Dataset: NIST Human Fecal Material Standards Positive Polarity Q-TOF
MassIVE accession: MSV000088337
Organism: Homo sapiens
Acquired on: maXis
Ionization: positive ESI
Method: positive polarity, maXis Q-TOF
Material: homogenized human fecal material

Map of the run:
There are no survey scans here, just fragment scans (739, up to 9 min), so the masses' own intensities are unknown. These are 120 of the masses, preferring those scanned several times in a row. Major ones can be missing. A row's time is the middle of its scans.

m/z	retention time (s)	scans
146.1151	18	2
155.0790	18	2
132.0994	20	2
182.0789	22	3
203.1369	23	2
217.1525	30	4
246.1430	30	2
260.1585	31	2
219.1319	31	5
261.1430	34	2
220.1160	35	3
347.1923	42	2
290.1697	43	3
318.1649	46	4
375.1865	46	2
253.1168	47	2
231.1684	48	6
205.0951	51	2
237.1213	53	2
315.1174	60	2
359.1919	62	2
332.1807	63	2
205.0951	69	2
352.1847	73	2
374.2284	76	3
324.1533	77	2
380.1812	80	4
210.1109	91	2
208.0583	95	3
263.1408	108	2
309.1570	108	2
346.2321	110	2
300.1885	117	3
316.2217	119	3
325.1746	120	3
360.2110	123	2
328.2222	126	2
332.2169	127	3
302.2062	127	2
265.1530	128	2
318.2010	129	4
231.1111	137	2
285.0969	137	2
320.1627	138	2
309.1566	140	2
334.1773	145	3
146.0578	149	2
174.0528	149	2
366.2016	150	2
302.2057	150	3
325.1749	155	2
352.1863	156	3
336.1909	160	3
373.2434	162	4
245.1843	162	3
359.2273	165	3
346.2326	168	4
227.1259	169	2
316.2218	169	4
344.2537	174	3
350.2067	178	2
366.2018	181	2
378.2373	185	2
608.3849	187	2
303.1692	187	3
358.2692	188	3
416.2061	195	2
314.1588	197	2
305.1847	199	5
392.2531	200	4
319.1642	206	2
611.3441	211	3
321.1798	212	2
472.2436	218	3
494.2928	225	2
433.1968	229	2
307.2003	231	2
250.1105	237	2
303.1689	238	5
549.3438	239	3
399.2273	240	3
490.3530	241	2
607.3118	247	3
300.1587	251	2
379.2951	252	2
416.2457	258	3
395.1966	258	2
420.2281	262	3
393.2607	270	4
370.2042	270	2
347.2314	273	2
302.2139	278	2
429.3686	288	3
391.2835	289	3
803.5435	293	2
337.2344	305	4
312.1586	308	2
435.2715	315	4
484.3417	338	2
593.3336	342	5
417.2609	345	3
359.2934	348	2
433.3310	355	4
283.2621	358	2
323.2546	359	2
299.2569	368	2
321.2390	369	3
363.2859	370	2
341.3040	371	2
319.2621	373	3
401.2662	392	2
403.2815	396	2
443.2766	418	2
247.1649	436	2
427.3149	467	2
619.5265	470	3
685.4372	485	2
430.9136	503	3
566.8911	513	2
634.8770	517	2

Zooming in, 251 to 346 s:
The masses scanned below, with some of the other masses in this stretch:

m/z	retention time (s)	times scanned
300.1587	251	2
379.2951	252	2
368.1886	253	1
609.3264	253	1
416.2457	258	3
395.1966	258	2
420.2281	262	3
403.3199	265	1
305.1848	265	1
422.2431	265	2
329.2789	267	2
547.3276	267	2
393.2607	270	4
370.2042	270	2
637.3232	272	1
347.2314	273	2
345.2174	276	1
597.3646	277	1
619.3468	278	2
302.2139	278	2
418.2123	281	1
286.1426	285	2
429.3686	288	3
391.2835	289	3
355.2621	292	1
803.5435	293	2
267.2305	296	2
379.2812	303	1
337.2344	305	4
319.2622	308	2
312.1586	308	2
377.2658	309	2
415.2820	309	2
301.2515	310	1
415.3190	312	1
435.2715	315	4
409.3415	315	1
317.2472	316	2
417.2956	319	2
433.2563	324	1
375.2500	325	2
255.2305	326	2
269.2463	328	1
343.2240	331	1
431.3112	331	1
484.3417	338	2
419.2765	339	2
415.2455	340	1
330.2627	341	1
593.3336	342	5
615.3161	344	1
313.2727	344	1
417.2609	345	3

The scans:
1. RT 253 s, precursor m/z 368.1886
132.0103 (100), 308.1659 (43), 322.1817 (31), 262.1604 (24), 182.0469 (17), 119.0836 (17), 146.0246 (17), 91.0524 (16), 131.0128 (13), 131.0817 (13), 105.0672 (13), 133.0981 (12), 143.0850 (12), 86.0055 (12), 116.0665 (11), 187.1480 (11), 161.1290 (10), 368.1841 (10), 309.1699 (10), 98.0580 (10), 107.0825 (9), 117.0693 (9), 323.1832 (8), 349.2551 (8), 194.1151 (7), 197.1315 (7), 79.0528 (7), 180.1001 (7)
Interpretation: C19H30NO4S+; most likely C19H29NO4S as [M+H]+. No structure assigned. (p = 0.86).
Assigned peaks: m/z 368.1841 C19H30NO4S+ (precursor) | m/z 322.1817 C18H28NO2S+ (CH2O2 lost) | m/z 308.1659 C17H26NO2S+ (C2H4O2 lost) | m/z 262.1604 C16H24NS+ | m/z 197.1315 C15H17+ | m/z 194.1151 C11H16NO2+ | m/z 187.1480 C11H23S+ | m/z 182.0469 C5H12NO4S+ | m/z 180.1001 C10H14NO2+ | m/z 146.0246 C5H8NO2S+ | m/z 143.0850 C11H11+ | m/z 132.0103 C4H6NO2S+ | m/z 119.0836 C9H11+ | m/z 117.0693 C9H9+ | m/z 98.0580 C5H8NO+ | m/z 91.0524 C7H7+ | m/z 86.0055 C3H4NS+ | m/z 79.0528 C6H7+

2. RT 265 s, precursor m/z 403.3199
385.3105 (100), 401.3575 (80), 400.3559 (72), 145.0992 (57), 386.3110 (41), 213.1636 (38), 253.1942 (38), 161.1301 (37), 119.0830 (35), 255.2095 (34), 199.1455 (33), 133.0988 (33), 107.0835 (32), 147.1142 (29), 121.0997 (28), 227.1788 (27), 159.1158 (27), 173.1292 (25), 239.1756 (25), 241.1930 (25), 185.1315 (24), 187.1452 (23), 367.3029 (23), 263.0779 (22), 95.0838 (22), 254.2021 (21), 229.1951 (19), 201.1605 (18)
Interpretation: Fragments with one fitting formula: 159.1158 C12H15+, 121.0997 C9H13+. No confident formula. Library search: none.

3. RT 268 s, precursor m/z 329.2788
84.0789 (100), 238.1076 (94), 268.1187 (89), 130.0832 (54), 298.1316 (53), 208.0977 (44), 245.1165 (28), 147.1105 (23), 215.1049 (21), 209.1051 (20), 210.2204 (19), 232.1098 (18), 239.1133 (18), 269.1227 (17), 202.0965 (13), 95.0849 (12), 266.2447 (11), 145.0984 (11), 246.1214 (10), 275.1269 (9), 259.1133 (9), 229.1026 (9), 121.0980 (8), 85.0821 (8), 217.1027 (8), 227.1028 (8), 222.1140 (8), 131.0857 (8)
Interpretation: [M+H]+ of C18H36N2O3; probably Lys-C12:0, CCCCCCCCCCCC(=O)NC(CCCCN)C(=O)O or a near isomer. Much of the strong signal is not assigned to this ion.

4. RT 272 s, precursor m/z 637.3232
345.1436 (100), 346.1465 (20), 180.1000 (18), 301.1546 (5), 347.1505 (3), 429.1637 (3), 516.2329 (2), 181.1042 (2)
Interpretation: Tentative composition C34H45N4O8+. (p = 0.64).
Assigned peaks: m/z 301.1546 C22H21O+ | m/z 180.1000 C10H14NO2+

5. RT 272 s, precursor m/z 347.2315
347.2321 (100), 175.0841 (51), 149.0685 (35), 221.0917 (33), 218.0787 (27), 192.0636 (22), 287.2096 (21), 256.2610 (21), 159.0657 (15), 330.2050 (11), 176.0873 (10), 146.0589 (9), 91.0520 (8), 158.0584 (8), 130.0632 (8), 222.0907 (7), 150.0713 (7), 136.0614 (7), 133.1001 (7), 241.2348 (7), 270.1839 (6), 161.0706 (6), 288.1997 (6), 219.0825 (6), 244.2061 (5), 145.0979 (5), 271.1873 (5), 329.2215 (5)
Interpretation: C20H31N2O3+; most likely C20H30N2O3 as [M+H]+. No structure assigned. (p = 0.76).
Assigned peaks: m/z 347.2321 C20H31N2O3+ (precursor) | m/z 330.2050 C20H28NO3+ (NH3 lost) | m/z 329.2215 C20H29N2O2+ (H2O lost) | m/z 287.2096 C18H27N2O+ (C2H4O2 lost) | m/z 270.1839 C18H24NO+ (C2H7NO2 lost) | m/z 218.0787 C12H12NO3+ | m/z 192.0636 C10H10NO3+ | m/z 175.0841 C10H11N2O+ | m/z 161.0706 C9H9N2O+ | m/z 158.0584 C10H8NO+ | m/z 149.0685 C8H9N2O+ | m/z 146.0589 C9H8NO+ | m/z 133.1001 C10H13+ | m/z 130.0632 C9H8N+ | m/z 91.0520 C7H7+

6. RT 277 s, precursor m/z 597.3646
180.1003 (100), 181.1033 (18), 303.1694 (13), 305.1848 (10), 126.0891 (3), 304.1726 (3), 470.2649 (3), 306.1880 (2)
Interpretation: Likely Stercobilinogen, CCC1C(=O)NC(Cc2[nH]c(Cc3[nH]c(CC4NC(=O)C(C)C4CC)c(C)c3CCC(=O)O)c(CCC(=O)O)c2C)C1C (C33H48N4O6, [M+H]+). (p = 0.71). Likely class: Tetrapyrroles and derivatives.
Structure candidates for C33H48N4O6 [M+H]+, most likely first: 0.71 Stercobilinogen, CCC1C(=O)NC(Cc2[nH]c(Cc3[nH]c(CC4NC(=O)C(C)C4CC)c(C)c3CCC(=O)O)c(CCC(=O)O)c2C)C1C | 0.29 not listed
Assigned peaks: m/z 180.1003 C10H14NO2+

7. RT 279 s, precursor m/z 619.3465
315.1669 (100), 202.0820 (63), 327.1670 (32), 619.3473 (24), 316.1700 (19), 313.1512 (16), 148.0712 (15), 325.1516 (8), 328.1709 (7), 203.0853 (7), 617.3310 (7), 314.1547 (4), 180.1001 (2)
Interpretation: Comes out with scan 6, and together they fit one molecule, C33H48N4O6, as [M+H]+ there and [M+Na]+ here. Likely Stercobilinogen, CCC1C(=O)NC(Cc2[nH]c(Cc3[nH]c(CC4NC(=O)C(C)C4CC)c(C)c3CCC(=O)O)c(CCC(=O)O)c2C)C1C (C33H48N4O6, [M+Na]+). (p = 0.76).
Structure candidates for C33H48N4O6 [M+Na]+, most likely first: 0.76 Stercobilinogen, CCC1C(=O)NC(Cc2[nH]c(Cc3[nH]c(CC4NC(=O)C(C)C4CC)c(C)c3CCC(=O)O)c(CCC(=O)O)c2C)C1C | 0.24 not listed
Assigned peaks: m/z 619.3473 C33H48N4NaO6+ (precursor) | m/z 202.0820 C10H13NNaO2+

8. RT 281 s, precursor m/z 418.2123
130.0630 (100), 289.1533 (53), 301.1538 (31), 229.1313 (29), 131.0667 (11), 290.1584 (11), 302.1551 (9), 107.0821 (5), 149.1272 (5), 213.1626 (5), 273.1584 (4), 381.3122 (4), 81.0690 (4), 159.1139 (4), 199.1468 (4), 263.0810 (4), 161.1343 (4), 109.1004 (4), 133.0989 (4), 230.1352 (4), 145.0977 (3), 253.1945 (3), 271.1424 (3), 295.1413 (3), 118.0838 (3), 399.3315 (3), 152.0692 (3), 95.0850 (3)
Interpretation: C25H28N3O3+; most likely C25H27N3O3 as [M+H]+. No structure assigned. (p = 0.85).
Assigned peaks: m/z 273.1584 C16H21N2O2+ | m/z 229.1313 C14H17N2O+ | m/z 213.1626 C16H21+ | m/z 149.1272 C6H17N2O2+ | m/z 130.0630 C9H8N+ | m/z 81.0690 C6H9+

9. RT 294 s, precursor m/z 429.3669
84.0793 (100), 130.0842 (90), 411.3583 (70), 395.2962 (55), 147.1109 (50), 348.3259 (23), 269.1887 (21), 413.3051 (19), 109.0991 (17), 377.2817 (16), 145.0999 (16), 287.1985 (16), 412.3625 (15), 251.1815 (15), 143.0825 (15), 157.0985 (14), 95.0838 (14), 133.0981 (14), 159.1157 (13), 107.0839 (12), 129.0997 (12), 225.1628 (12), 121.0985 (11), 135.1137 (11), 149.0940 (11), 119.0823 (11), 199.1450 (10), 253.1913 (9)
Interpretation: [M+H]+ of C24H48N2O4; a weak lead is 6-amino-2-(12-hydroxyoctadecanoylamino)hexanoic acid, CCCCCCC(O)CCCCCCCCCCC(=O)NC(CCCCN)C(=O)O or something close to it. (p = 0.51).
Structure candidates for C24H48N2O4 [M+H]+, most likely first: 0.28 6-amino-2-(12-hydroxyoctadecanoylamino)hexanoic acid, CCCCCCC(O)CCCCCCCCCCC(=O)NC(CCCCN)C(=O)O | 0.05 CCCCCCCCCCCCCCCC(O)CC(=O)NC(CCCCN)C(=O)O (in silico) | 0.67 not listed
Assigned peaks: m/z 225.1628 C17H21+ | m/z 199.1450 C15H19+ | m/z 159.1157 C12H15+ | m/z 157.0985 C12H13+ | m/z 149.0940 C10H13O+ | m/z 147.1109 C6H15N2O2+ | m/z 145.0999 C11H13+ | m/z 130.0842 C6H12NO2+ | m/z 129.0997 C6H13N2O+ | m/z 109.0991 C8H13+ | m/z 107.0839 C8H11+ | m/z 95.0838 C7H11+ | m/z 84.0793 C5H10N+

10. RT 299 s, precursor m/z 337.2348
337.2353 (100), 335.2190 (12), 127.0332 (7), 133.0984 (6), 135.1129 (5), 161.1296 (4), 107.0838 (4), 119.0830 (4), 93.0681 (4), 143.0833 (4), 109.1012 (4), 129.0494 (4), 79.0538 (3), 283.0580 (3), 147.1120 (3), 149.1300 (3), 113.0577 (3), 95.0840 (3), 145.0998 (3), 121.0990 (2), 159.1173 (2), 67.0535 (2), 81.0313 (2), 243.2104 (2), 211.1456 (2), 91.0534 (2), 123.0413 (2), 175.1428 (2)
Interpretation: Ion formula C20H33O4+; adduct and structure open.

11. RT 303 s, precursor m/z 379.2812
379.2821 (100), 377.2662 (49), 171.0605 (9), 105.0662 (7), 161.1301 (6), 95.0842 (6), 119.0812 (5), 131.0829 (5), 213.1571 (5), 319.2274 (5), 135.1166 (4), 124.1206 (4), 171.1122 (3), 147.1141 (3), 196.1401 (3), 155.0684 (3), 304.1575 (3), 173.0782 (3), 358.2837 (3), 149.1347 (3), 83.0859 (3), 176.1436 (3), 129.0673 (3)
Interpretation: Ion formula C23H39O4+; adduct and structure open. A better scan would help confirm this.

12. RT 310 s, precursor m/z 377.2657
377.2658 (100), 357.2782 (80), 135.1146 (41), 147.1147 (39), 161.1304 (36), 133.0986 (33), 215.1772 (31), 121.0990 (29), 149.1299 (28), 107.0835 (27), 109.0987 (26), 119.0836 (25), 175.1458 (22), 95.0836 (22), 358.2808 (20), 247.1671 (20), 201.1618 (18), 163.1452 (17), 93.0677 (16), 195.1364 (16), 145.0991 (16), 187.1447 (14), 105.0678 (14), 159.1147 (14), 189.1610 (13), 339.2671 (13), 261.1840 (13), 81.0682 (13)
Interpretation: Tentative composition C23H37O4+. (p = 0.79).
Assigned peaks: m/z 377.2658 C23H37O4+ (precursor) | m/z 261.1840 C17H25O2+ | m/z 247.1671 C16H23O2+ | m/z 215.1772 C16H23+ | m/z 201.1618 C15H21+ | m/z 195.1364 C12H19O2+ | m/z 189.1610 C14H21+ | m/z 187.1447 C14H19+ | m/z 175.1458 C13H19+ | m/z 163.1452 C12H19+ | m/z 161.1304 C12H17+ | m/z 159.1147 C12H15+ | m/z 149.1299 C11H17+ | m/z 147.1147 C11H15+ | m/z 145.0991 C11H13+ | m/z 135.1146 C10H15+ | m/z 133.0986 C10H13+ | m/z 121.0990 C9H13+ | m/z 119.0836 C9H11+ | m/z 109.0987 C8H13+ | m/z 107.0835 C8H11+ | m/z 105.0678 C8H9+ | m/z 95.0836 C7H11+ | m/z 93.0677 C7H9+ | m/z 81.0682 C6H9+

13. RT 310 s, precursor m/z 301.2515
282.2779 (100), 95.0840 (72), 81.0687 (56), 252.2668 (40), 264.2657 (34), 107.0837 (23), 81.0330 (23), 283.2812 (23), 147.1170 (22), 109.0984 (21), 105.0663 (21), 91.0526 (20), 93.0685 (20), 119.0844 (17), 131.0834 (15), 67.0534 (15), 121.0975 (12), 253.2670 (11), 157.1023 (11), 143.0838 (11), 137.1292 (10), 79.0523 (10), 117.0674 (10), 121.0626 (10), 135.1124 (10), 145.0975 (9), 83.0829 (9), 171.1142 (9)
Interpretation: Tentative composition C21H33O+.

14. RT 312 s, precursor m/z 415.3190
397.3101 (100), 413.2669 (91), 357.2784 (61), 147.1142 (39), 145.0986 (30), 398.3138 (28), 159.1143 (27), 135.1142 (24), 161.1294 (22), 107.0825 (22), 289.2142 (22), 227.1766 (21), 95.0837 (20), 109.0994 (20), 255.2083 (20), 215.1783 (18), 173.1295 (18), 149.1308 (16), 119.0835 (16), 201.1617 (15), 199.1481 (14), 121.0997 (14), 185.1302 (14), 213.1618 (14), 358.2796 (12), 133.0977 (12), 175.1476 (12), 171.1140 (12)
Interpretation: Ion formula C27H43O3+; adduct and structure open. (p = 1.00). Likely class: Steroids and steroid derivatives.
Assigned peaks: m/z 289.2142 C19H29O2+ | m/z 255.2083 C19H27+ | m/z 227.1766 C17H23+ | m/z 215.1783 C16H23+ | m/z 213.1618 C16H21+ | m/z 201.1617 C15H21+ | m/z 185.1302 C14H17+ | m/z 175.1476 C13H19+ | m/z 173.1295 C13H17+ | m/z 171.1140 C13H15+ | m/z 161.1294 C12H17+ | m/z 159.1143 C12H15+ | m/z 149.1308 C11H17+ | m/z 147.1142 C11H15+ | m/z 145.0986 C11H13+ | m/z 135.1142 C10H15+ | m/z 121.0997 C9H13+ | m/z 119.0835 C9H11+ | m/z 109.0994 C8H13+ | m/z 95.0837 C7H11+

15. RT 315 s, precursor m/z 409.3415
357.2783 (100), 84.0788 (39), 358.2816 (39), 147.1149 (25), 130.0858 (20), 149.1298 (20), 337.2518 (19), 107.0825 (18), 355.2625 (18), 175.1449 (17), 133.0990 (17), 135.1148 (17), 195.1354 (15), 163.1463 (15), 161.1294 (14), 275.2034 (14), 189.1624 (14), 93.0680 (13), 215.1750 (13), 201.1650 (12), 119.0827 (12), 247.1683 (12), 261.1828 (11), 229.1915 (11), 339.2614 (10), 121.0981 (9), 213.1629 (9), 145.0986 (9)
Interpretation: Tentative composition C24H45N2O3+. (p = 0.72).
Assigned peaks: m/z 339.2614 C19H35N2O3+ (C5H10 lost) | m/z 215.1750 C11H23N2O2+ | m/z 213.1629 C16H21+ | m/z 195.1354 C12H19O2+ | m/z 189.1624 C14H21+ | m/z 175.1449 C13H19+ | m/z 163.1463 C12H19+ | m/z 161.1294 C12H17+ | m/z 149.1298 C11H17+ | m/z 147.1149 C11H15+ | m/z 145.0986 C11H13+ | m/z 135.1148 C10H15+ | m/z 133.0990 C10H13+ | m/z 130.0858 C6H12NO2+ | m/z 93.0680 C7H9+ | m/z 84.0788 C5H10N+

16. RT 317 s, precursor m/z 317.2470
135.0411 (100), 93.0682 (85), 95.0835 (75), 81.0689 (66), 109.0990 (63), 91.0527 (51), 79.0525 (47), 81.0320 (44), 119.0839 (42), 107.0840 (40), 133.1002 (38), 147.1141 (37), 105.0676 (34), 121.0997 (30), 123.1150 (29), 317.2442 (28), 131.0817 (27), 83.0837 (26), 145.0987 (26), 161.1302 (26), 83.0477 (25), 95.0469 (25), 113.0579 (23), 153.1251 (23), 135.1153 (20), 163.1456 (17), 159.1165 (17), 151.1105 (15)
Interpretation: Fragments with one fitting formula: 135.1153 C10H15+, 133.1002 C10H13+, 121.0997 C9H13+, 83.0837 C6H11+, 81.0689 C6H9+. No confident formula. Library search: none.

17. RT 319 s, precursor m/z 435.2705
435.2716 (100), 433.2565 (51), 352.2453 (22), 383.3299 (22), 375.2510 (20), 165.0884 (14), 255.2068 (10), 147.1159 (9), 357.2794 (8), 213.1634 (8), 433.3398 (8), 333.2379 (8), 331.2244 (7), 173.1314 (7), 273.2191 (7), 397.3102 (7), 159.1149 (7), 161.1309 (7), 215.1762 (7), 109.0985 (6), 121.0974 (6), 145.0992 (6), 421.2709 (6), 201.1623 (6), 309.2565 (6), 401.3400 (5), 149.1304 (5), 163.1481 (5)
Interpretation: Tentative composition C25H39O6+. A better scan would help confirm this.

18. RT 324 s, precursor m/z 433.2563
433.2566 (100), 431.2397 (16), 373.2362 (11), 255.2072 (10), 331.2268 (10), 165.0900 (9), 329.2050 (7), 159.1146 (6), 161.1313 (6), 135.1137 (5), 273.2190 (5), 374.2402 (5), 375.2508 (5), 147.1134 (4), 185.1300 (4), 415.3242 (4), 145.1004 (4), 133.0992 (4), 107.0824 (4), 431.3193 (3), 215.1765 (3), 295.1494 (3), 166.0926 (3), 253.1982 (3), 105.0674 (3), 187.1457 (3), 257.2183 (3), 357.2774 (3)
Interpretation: Fragments with one fitting formula: 161.1313 C12H17+, 145.1004 C11H13+. No confident formula. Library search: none.

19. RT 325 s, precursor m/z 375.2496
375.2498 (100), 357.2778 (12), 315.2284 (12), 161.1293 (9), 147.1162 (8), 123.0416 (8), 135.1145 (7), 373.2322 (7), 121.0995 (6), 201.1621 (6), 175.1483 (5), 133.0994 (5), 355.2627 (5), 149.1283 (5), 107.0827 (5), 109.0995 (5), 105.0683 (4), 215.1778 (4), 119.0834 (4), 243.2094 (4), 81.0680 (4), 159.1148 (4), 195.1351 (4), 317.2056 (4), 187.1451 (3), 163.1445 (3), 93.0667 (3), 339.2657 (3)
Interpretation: Tentative composition C23H35O4+. (p = 0.78).
Assigned peaks: m/z 375.2498 C23H35O4+ (precursor) | m/z 317.2056 C20H29O3+ (C3H6O lost) | m/z 315.2284 C21H31O2+ (C2H4O2 lost) | m/z 243.2094 C18H27+ | m/z 215.1778 C16H23+ | m/z 201.1621 C15H21+ | m/z 195.1351 C12H19O2+ | m/z 187.1451 C14H19+ | m/z 159.1148 C12H15+ | m/z 147.1162 C11H15+ | m/z 135.1145 C10H15+ | m/z 133.0994 C10H13+ | m/z 123.0416 C7H7O2+ | m/z 121.0995 C9H13+ | m/z 119.0834 C9H11+ | m/z 109.0995 C8H13+ | m/z 105.0683 C8H9+ | m/z 81.0680 C6H9+

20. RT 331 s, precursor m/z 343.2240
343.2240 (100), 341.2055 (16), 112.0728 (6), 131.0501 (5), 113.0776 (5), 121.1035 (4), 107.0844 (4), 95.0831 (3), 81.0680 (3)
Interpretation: Tentative composition C22H31O3+. A better scan would help confirm this.

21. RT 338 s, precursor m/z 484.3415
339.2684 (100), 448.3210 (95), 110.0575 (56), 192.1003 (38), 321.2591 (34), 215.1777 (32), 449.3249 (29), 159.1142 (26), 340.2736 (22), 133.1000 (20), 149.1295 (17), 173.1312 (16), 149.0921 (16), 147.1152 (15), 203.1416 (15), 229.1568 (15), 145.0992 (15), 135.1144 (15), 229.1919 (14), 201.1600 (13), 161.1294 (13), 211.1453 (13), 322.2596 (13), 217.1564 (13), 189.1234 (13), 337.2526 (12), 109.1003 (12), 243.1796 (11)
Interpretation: C30H46NO4+; most likely C30H45NO4 as [M+H]+. No structure assigned.

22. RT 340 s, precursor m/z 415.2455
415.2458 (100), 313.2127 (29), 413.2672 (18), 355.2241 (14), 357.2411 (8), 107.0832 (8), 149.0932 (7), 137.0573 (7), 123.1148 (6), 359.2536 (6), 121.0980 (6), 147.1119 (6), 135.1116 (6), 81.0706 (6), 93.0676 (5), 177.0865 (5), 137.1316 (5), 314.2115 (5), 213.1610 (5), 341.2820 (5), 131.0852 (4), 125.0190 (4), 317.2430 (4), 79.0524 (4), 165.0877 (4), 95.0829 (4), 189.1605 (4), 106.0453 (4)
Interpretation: Tentative composition C25H35O5+. (p = 0.57).
Assigned peaks: m/z 415.2458 C25H35O5+ (precursor) | m/z 359.2536 C23H35O3+ (C2O2 lost) | m/z 357.2411 C23H33O3+ (C2H2O2 lost) | m/z 355.2241 C23H31O3+ (C2H4O2 lost) | m/z 317.2430 C21H33O2+ (C4H2O3 lost) | m/z 313.2127 C21H29O2+ | m/z 213.1610 C16H21+ | m/z 189.1605 C14H21+ | m/z 149.0932 C10H13O+ | m/z 137.1316 C10H17+ | m/z 137.0573 C8H9O2+ | m/z 131.0852 C10H11+ | m/z 123.1148 C9H15+ | m/z 107.0832 C8H11+ | m/z 93.0676 C7H9+ | m/z 79.0524 C6H7+

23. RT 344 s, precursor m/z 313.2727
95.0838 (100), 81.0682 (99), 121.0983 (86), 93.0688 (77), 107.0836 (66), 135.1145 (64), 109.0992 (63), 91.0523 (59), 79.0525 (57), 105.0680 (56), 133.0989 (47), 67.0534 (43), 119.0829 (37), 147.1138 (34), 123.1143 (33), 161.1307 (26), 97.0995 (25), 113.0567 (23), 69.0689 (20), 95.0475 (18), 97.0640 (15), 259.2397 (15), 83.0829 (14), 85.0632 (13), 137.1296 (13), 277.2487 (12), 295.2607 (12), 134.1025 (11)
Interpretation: C19H37O3+; most likely C19H36O3 as [M+H]+. No structure assigned. (p = 0.76).
Assigned peaks: m/z 295.2607 C19H35O2+ (H2O lost) | m/z 277.2487 C19H33O+ (2 H2O lost) | m/z 259.2397 C19H31+ (3 H2O lost) | m/z 161.1307 C12H17+ | m/z 135.1145 C10H15+ | m/z 133.0989 C10H13+ | m/z 123.1143 C9H15+ | m/z 119.0829 C9H11+ | m/z 109.0992 C8H13+ | m/z 107.0836 C8H11+ | m/z 105.0680 C8H9+ | m/z 97.0995 C7H13+ | m/z 97.0640 C6H9O+ | m/z 95.0838 C7H11+ | m/z 95.0475 C6H7O+ | m/z 93.0688 C7H9+ | m/z 91.0523 C7H7+ | m/z 85.0632 C5H9O+ | m/z 81.0682 C6H9+ | m/z 79.0525 C6H7+ | m/z 69.0689 C5H9+ | m/z 67.0534 C5H7+

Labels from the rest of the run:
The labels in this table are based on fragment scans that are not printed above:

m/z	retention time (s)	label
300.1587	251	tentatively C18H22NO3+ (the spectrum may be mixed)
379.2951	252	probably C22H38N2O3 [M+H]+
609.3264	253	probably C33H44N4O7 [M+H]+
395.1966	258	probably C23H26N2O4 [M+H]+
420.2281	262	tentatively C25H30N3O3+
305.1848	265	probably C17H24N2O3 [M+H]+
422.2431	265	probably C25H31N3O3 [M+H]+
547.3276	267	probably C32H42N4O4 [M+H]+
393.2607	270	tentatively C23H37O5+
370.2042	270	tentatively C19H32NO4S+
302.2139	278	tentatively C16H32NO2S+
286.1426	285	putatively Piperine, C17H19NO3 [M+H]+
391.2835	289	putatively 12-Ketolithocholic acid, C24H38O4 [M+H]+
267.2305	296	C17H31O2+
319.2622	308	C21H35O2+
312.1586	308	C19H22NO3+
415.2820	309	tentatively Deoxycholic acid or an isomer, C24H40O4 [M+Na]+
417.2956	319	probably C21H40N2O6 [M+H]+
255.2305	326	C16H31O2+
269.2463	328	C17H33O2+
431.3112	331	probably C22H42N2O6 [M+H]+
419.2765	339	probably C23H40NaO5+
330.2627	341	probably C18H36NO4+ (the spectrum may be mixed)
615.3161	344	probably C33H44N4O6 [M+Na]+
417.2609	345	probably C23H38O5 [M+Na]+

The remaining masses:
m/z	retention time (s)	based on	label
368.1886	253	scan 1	probably C19H29NO4S [M+H]+
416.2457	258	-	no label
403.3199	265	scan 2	no label
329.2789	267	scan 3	likely Lys-C12:0 or an isomer, C18H36N2O3 [M+H]+ (the spectrum may be mixed)
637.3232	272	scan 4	tentatively C34H45N4O8+
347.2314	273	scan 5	probably C20H30N2O3 [M+H]+
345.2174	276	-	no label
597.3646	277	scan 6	likely Stercobilinogen, C33H48N4O6 [M+H]+
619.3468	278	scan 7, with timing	probably [M+Na]+ of the molecule that gives 597.3646 (likely Stercobilinogen)
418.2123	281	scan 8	probably C25H27N3O3 [M+H]+
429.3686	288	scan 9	tentatively 6-amino-2-(12-hydroxyoctadecanoylamino)hexanoic acid or an isomer, C24H48N2O4 [M+H]+
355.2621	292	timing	probably [M+H-2H2O]+ of the molecule that gives 391.2835 (putatively 12-Ketolithocholic acid)
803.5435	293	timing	probably [2M+Na]+ of the molecule that gives 391.2835 (putatively 12-Ketolithocholic acid)
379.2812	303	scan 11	probably C23H39O4+
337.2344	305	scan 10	probably C20H33O4+
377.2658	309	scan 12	tentatively C23H37O4+
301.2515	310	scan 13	tentatively C21H33O+
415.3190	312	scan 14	C27H43O3+
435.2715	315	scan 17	tentatively C25H39O6+
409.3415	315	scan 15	tentatively C24H45N2O3+
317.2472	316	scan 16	no label
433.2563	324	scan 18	no label
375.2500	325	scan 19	tentatively C23H35O4+
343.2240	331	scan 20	tentatively C22H31O3+
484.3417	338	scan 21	probably C30H45NO4 [M+H]+
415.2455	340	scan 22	tentatively C25H35O5+
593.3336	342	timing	probably [M+H]+ of the molecule that gives 615.3161 (C33H44N4O6)
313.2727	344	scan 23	probably C19H36O3 [M+H]+

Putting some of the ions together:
- At 277 s, 2 masses probably come from one molecule, likely Stercobilinogen (C33H48N4O6): 597.3646 [M+H]+ and 619.3468 [M+Na]+.
- At 289 s, 3 masses probably come from one molecule, putatively 12-Ketolithocholic acid (C24H38O4): 391.2835 [M+H]+, 355.2621 [M+H-2H2O]+ and 803.5435 [2M+Na]+.
- At 344 s, 2 masses probably come from one molecule, C33H44N4O6: 615.3161 [M+Na]+ and 593.3336 [M+H]+.